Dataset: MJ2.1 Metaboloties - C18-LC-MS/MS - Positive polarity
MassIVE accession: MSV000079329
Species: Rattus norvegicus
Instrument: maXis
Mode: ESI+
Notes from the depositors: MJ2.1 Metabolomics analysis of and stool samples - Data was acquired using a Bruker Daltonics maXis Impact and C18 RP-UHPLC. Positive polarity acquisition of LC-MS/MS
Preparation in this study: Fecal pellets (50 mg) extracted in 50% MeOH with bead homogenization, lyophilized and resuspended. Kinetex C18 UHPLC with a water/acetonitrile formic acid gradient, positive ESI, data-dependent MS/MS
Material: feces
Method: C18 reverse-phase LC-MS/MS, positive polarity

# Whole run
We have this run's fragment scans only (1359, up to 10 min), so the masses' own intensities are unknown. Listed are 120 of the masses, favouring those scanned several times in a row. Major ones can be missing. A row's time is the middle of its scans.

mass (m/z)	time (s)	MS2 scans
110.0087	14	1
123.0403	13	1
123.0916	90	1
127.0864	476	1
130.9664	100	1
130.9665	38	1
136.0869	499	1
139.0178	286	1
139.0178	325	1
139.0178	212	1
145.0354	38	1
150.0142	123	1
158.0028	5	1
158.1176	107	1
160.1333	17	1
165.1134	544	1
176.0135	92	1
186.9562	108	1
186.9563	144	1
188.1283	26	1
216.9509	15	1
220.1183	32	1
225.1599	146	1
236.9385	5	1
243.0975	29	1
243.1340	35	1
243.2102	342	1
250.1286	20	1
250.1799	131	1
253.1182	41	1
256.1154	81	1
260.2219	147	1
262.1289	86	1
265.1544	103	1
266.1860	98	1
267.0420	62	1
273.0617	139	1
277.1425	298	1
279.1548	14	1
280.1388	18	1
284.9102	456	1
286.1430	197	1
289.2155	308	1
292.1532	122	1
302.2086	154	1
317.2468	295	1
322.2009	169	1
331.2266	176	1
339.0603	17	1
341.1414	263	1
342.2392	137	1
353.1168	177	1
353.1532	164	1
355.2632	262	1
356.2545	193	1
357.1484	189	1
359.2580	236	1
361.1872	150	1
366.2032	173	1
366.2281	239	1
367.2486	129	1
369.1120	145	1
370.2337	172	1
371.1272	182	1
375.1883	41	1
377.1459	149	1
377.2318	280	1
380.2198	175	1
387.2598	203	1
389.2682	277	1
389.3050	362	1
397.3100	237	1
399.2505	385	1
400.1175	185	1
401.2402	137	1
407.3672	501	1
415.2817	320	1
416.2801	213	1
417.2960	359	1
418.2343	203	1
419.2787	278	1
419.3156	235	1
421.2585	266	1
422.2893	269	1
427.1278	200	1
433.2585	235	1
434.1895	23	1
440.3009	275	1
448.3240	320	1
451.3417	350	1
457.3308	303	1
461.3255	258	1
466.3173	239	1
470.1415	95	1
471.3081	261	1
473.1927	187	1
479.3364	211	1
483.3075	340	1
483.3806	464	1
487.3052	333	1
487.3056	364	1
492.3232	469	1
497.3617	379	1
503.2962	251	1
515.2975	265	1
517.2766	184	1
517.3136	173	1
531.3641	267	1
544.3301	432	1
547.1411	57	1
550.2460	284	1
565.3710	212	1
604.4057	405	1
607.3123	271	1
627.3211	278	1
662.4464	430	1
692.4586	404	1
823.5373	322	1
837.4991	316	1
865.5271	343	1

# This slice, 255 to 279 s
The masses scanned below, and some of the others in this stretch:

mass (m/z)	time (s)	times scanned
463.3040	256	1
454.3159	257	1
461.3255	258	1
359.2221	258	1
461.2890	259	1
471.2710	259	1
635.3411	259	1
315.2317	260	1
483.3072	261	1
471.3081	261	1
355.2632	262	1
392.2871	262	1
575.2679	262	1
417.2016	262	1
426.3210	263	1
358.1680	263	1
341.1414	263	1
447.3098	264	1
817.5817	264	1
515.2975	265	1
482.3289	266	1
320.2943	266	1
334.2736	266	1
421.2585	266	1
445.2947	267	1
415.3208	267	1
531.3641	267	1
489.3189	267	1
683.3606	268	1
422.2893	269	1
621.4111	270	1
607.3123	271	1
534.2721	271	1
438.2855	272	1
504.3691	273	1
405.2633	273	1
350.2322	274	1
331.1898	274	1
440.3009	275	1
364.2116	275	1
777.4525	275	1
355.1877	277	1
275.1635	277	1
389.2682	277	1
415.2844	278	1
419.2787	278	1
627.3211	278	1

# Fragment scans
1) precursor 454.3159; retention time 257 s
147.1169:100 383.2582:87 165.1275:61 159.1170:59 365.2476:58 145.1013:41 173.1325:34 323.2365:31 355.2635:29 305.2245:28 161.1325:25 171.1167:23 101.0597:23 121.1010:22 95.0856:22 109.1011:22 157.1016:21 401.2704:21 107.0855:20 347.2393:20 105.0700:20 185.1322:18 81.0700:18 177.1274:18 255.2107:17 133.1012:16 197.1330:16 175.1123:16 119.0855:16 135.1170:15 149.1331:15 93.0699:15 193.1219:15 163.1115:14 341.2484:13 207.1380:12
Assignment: Fragment formulas: 383.2582 C25H35O3+, 165.1275 C11H17O+, 159.1170 C12H15+, 147.1169 C11H15+. C25H44NO6+; most likely C25H40O6 as [M+NH4]+. No structure assigned. Confidence 0.97. Likely class: Steroids and steroid derivatives.

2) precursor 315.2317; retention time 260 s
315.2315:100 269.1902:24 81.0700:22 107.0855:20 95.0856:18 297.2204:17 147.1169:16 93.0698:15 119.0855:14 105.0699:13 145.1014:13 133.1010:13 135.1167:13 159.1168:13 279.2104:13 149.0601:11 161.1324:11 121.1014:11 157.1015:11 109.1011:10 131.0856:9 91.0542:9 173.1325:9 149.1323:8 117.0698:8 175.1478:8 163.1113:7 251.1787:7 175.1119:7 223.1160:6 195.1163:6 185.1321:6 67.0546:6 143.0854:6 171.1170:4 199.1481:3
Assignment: Peaks explained: 269.1902 C19H25O+, 107.0855 C8H11+, 95.0856 C7H11+, 81.0700 C6H9+. Composition C21H31O2+; not identified further. Confidence 1.00.
Possible structures (probability):
- Alfaxalone, CC(=O)C1CCC2C3CCC4CC(O)CCC4(C)C3C(=O)CC12C as [M+H-H2O]+ 30%
- 5beta-dihydrodeoxycorticosterone, CC12CCC(=O)CC1CCC1C2CCC2(C)C(C(=O)CO)CCC12 as [M+H-H2O]+ 19%
- Tetrahydrodeoxycortisol, CC12CCC(O)CC1CCC1C2CCC2(C)C1CCC2(O)C(=O)CO as [M+H-2H2O]+ 4%
- CC12CCC3C(CCC4CC(CC(=O)O)=CCC43C)C1CCC2O as [M+H-H2O]+ 3%
- other 44%

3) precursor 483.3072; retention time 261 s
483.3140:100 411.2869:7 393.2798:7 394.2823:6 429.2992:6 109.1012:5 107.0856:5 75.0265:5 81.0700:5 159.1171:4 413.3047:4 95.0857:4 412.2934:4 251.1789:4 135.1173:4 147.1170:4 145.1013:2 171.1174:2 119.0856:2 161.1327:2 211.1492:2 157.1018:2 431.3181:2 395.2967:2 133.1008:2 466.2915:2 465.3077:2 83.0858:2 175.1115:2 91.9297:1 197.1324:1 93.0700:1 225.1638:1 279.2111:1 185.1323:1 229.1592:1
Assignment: Small ions: 159.1171 C12H15+, 109.1012 C8H13+, 107.0856 C8H11+, 95.0857 C7H11+, 81.0700 C6H9+. No formula scored well. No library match.

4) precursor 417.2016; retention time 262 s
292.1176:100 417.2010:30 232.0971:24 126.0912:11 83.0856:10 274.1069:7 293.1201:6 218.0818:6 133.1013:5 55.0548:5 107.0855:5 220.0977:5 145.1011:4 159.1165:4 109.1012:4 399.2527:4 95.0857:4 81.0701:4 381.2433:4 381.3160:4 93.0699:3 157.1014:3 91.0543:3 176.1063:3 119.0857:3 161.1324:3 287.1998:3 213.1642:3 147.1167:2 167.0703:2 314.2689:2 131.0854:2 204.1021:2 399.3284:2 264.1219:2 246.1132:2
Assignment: Formula candidates: C22H29N2O6+ 0.51. If right, neutral C22H28N2O6, [M+H]+. Assuming C22H29N2O6+: assigned product ions: 292.1176 C15H18NO5+, 274.1069 C15H16NO4+, 232.0971 C13H14NO3+, 218.0818 C12H12NO3+, 126.0912 C7H12NO+, 83.0856 C6H11+. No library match.

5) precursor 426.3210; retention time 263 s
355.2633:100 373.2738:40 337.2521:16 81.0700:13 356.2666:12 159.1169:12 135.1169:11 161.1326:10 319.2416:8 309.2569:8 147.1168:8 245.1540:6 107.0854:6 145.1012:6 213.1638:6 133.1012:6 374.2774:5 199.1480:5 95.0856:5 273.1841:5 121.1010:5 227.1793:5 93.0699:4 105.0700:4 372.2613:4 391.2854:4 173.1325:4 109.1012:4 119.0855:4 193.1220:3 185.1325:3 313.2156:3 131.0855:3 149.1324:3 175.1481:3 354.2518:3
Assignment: Fragment formulas: 373.2738 C24H37O3+, 355.2633 C24H35O2+, 337.2521 C24H33O+, 159.1169 C12H15+, 135.1169 C10H15+, 81.0700 C6H9+. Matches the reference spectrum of cholic acid. Formula C24H40O5, ion [M+NH4]+, structure CC(CCC(=O)O)C1CCC2C3C(O)CC4CC(O)CCC4(C)C3CC(O)C12C.

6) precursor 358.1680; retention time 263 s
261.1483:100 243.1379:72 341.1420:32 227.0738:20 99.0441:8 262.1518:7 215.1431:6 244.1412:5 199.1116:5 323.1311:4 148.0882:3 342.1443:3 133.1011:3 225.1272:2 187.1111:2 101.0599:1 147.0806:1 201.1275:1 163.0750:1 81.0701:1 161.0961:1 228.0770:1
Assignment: Assigned ions: 341.1420 C17H25O5S+, 261.1483 C16H21O3+, 243.1379 C16H19O2+, 227.0738 C11H15O3S+. Composition C17H28NO5S+; not identified further. Confidence 0.97.

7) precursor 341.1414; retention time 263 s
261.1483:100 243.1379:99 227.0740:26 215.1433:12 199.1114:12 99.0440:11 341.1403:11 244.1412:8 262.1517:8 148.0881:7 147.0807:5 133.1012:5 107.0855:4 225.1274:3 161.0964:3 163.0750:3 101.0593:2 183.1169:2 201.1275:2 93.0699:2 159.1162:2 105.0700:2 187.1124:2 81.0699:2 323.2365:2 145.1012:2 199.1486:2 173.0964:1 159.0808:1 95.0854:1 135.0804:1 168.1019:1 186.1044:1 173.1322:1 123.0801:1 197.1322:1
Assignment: Composition C17H25O5S+; not identified further. Another ion of the same compound would help confirm this. Confidence 0.94.

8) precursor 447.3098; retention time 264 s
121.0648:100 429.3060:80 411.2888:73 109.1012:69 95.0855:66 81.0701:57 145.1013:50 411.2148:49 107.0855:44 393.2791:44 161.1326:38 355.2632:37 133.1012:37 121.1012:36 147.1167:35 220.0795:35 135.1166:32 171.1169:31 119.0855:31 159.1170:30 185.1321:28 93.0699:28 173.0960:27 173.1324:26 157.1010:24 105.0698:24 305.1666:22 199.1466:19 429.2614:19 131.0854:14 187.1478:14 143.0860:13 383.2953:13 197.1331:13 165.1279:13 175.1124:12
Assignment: Fragments: 411.2888 C27H39O3+, 121.0648 C8H9O+, 109.1012 C8H13+. Composition C27H43O5+; not identified further. Confidence 1.00.

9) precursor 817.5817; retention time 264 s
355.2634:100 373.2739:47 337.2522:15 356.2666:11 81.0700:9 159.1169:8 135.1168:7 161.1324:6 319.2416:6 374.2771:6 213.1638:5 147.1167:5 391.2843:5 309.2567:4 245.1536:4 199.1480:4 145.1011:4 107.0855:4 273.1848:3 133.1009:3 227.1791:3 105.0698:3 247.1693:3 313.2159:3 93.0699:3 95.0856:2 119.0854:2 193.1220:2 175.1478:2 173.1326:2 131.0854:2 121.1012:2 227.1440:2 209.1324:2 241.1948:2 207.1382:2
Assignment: Comes out with scan 5, and together they fit one molecule, C24H40O5, as [M+NH4]+ there and [2M+H]+ here. That would make the ion C48H81O10+.

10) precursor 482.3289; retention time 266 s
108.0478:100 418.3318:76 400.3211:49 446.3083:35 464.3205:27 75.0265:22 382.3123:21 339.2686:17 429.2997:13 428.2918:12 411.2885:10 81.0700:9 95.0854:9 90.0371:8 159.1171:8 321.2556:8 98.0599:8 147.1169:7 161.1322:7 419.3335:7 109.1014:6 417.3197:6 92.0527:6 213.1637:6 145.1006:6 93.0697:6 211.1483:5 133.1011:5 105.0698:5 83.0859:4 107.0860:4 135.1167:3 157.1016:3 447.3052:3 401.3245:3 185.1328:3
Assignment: Fragment formulas: 418.3318 C26H44NO3+, 400.3211 C26H42NO2+, 108.0478 C3H10NOS+. C27H48NO4S+; most likely C27H47NO4S as [M+H]+. No structure assigned. Confidence 0.87.
Possible structures for C27H47NO4S [M+H]+ (probability):
- CC(CCC(=O)NCCS(C)=O)C1CCC2C3C(O)CC4CC(O)CCC4(C)C3CCC12C 10%
- CC(CCC(=O)NCCS(C)=O)C1CCC2C3CCC4CC(O)CCC4(C)C3CC(O)C12C 8%
- CSCCNC(=O)CCC(C)C1CCC2C3C(O)CC4CC(O)CCC4(C)C3CC(O)C12C 5%
- CSCCNC(=O)CCC(C)C1CCC2C3C(O)C(O)C4CC(O)CCC4(C)C3CCC12C 3%
- CC(CCC(=O)NCCS(C)=O)C1CCC2C3CC(O)C4CC(O)CCC4(C)C3CCC12C (in silico) 3%
- other 71%

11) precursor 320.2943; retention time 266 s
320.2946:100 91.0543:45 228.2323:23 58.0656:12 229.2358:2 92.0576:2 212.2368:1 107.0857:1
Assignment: Peaks explained: 228.2323 C14H30NO+, 91.0543 C7H7+, 58.0656 C3H8N+. C21H38NO+; most likely C21H38NO as [M]+. No structure assigned. Confidence 0.95.
Possible structures for C21H38NO [M]+ (probability):
- benzyl-(12-hydroxydodecyl)-dimethylazanium, C[N+](C)(CCCCCCCCCCCCO)Cc1ccccc1 48%
- benzyl-(2-hydroxydodecyl)-dimethylazanium, CCCCCCCCCCC(O)C[N+](C)(C)Cc1ccccc1 12%
- benzyl-(11-hydroxydodecyl)-dimethylazanium, CC(O)CCCCCCCCCC[N+](C)(C)Cc1ccccc1 10%
- other 30%

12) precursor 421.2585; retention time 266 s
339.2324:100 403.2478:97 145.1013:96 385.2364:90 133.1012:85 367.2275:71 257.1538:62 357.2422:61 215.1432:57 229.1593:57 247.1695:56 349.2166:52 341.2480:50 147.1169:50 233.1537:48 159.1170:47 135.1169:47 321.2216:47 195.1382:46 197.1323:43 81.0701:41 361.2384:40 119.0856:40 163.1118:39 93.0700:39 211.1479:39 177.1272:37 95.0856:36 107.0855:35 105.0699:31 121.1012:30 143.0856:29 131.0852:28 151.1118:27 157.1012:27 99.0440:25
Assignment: Fragments: 403.2478 C24H35O5+, 339.2324 C23H31O2+. Composition C24H37O6+; not identified further. Confidence 0.99.

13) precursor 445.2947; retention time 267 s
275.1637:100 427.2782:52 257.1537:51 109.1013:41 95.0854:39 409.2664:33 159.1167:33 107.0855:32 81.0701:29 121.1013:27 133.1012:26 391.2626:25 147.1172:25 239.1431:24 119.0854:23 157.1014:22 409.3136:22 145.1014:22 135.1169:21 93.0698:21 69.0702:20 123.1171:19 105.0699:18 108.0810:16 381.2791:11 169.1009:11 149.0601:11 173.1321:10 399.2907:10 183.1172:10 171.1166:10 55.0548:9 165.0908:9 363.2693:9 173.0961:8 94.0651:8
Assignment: Assigned ions: 275.1637 C17H23O3+, 257.1537 C17H21O2+, 109.1013 C8H13+, 95.0854 C7H11+. Composition C27H41O5+; not identified further. Confidence 0.99.

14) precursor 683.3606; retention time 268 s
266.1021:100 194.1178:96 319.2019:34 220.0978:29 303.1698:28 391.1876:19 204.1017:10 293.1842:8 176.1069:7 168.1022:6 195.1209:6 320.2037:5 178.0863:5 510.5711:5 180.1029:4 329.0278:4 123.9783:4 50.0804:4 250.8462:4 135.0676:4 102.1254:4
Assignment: No formula scored well. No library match.

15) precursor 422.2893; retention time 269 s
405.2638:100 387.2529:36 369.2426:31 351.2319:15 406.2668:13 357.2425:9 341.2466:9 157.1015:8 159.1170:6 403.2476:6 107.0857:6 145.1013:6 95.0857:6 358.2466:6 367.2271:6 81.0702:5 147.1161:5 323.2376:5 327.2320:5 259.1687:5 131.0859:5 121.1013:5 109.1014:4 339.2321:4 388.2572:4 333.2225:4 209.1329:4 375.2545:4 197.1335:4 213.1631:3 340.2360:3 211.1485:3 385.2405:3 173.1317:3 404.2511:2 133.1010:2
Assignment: Peaks explained: 405.2638 C24H37O5+, 387.2529 C24H35O4+. C24H40NO5+; most likely C24H36O5 as [M+NH4]+. No structure assigned. Confidence 0.99.

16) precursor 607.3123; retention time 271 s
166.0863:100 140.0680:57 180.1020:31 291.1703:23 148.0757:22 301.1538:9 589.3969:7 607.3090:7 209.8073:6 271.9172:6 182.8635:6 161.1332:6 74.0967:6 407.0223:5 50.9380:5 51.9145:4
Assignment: Tentative composition C33H43N4O7+. A better scan would help confirm this. Confidence 0.87.

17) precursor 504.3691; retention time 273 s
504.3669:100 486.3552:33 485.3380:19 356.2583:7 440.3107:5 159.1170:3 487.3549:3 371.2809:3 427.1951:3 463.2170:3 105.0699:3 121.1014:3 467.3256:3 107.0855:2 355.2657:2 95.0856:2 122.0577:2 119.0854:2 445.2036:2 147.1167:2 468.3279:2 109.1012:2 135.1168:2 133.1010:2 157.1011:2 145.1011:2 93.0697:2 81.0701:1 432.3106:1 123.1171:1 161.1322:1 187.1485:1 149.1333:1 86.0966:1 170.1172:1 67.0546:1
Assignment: Small ions: 159.1170 C12H15+, 121.1014 C9H13+, 107.0855 C8H11+, 105.0699 C8H9+, 95.0856 C7H11+. No formula scored well. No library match.

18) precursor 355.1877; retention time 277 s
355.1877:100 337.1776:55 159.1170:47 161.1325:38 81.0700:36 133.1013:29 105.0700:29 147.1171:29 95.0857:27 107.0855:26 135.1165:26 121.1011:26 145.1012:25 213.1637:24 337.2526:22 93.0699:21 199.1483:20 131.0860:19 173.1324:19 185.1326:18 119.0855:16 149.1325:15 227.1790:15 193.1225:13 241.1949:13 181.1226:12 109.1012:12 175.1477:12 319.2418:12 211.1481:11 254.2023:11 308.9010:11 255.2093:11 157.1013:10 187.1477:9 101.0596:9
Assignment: Precursor loses H2O to 337.1776. Assigned ions: 337.1776 C20H26NaO3+, 161.1325 C12H17+, 159.1170 C12H15+, 81.0700 C6H9+. C20H28NaO4+; most likely C20H28O4 as [M+Na]+. No structure assigned. Confidence 0.78.

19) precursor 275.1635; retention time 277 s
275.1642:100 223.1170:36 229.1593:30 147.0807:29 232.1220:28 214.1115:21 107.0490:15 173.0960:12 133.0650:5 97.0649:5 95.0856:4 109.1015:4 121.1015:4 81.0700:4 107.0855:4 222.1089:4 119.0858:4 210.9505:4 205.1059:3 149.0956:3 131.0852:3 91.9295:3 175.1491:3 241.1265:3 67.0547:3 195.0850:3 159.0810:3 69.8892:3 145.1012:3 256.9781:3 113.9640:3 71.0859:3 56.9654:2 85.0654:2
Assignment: Precursor loses CH2O2 to 229.1593. Assigned product ions: 229.1593 C16H21O+, 147.0807 C10H11O+. C17H23O3+; most likely C17H22O3 as [M+H]+. No structure assigned. Confidence 0.92.
Possible structures for C17H22O3 [M+H]+ (probability):
- Podocarpic acid, CC1(C(=O)O)CCCC2(C)c3cc(O)ccc3CCC12 45%
- 13-Hydroxy-8,11,13-podocarpatrien-18-oic acid, CC1(C(=O)O)CCCC2(C)c3ccc(O)cc3CCC12 13%
- CC12CCC(=O)C=C1CCC1C2=CCCC1(C)C(=O)O 5%
- other 37%

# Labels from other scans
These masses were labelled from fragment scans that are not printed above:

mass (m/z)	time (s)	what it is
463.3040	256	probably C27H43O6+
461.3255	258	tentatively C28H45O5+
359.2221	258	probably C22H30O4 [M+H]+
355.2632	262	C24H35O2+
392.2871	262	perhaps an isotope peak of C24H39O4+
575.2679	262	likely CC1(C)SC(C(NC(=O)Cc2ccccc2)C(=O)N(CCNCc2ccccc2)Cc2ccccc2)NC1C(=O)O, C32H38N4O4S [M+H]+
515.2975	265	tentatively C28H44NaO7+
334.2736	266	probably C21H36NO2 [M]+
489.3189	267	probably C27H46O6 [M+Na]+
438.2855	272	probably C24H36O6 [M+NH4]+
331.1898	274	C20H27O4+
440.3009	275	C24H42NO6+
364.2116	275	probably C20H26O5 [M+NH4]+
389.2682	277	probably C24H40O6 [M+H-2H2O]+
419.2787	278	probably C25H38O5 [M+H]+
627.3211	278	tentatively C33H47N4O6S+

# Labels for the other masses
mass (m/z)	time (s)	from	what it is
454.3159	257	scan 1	probably C25H40O6 [M+NH4]+
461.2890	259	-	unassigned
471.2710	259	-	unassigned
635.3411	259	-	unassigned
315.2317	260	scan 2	C21H31O2+
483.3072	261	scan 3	unassigned
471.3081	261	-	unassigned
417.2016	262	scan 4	unassigned
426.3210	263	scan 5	putatively cholic acid, C24H40O5 [M+NH4]+
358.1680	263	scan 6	C17H28NO5S+
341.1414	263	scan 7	probably C17H25O5S+
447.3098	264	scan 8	C27H43O5+
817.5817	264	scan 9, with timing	probably [2M+H]+ of the molecule that gives 426.3210 (putatively cholic acid)
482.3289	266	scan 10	probably C27H47NO4S [M+H]+
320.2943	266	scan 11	probably C21H38NO [M]+
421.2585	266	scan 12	C24H37O6+
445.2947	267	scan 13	C27H41O5+
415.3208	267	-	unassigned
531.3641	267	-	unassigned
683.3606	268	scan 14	unassigned
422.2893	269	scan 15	probably C24H36O5 [M+NH4]+
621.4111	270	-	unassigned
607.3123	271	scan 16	tentatively C33H43N4O7+
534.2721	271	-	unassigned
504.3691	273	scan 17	unassigned
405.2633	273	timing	probably [M+H]+ of the molecule that gives 422.2893 (C24H36O5)
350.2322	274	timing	probably [M+NH4]+ of the molecule that gives 355.1877 (C20H28O4)
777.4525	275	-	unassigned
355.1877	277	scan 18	probably C20H28O4 [M+Na]+
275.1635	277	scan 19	probably C17H22O3 [M+H]+
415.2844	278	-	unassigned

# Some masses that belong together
- At 263 s, 2 masses probably come from one molecule, putatively cholic acid (C24H40O5): 426.3210 [M+NH4]+ and 817.5817 [2M+H]+.
- At 269 s, 2 masses probably come from one molecule, C24H36O5: 422.2893 [M+NH4]+ and 405.2633 [M+H]+.
- At 277 s, 2 masses probably come from one molecule, C20H28O4: 355.1877 [M+Na]+ and 350.2322 [M+NH4]+.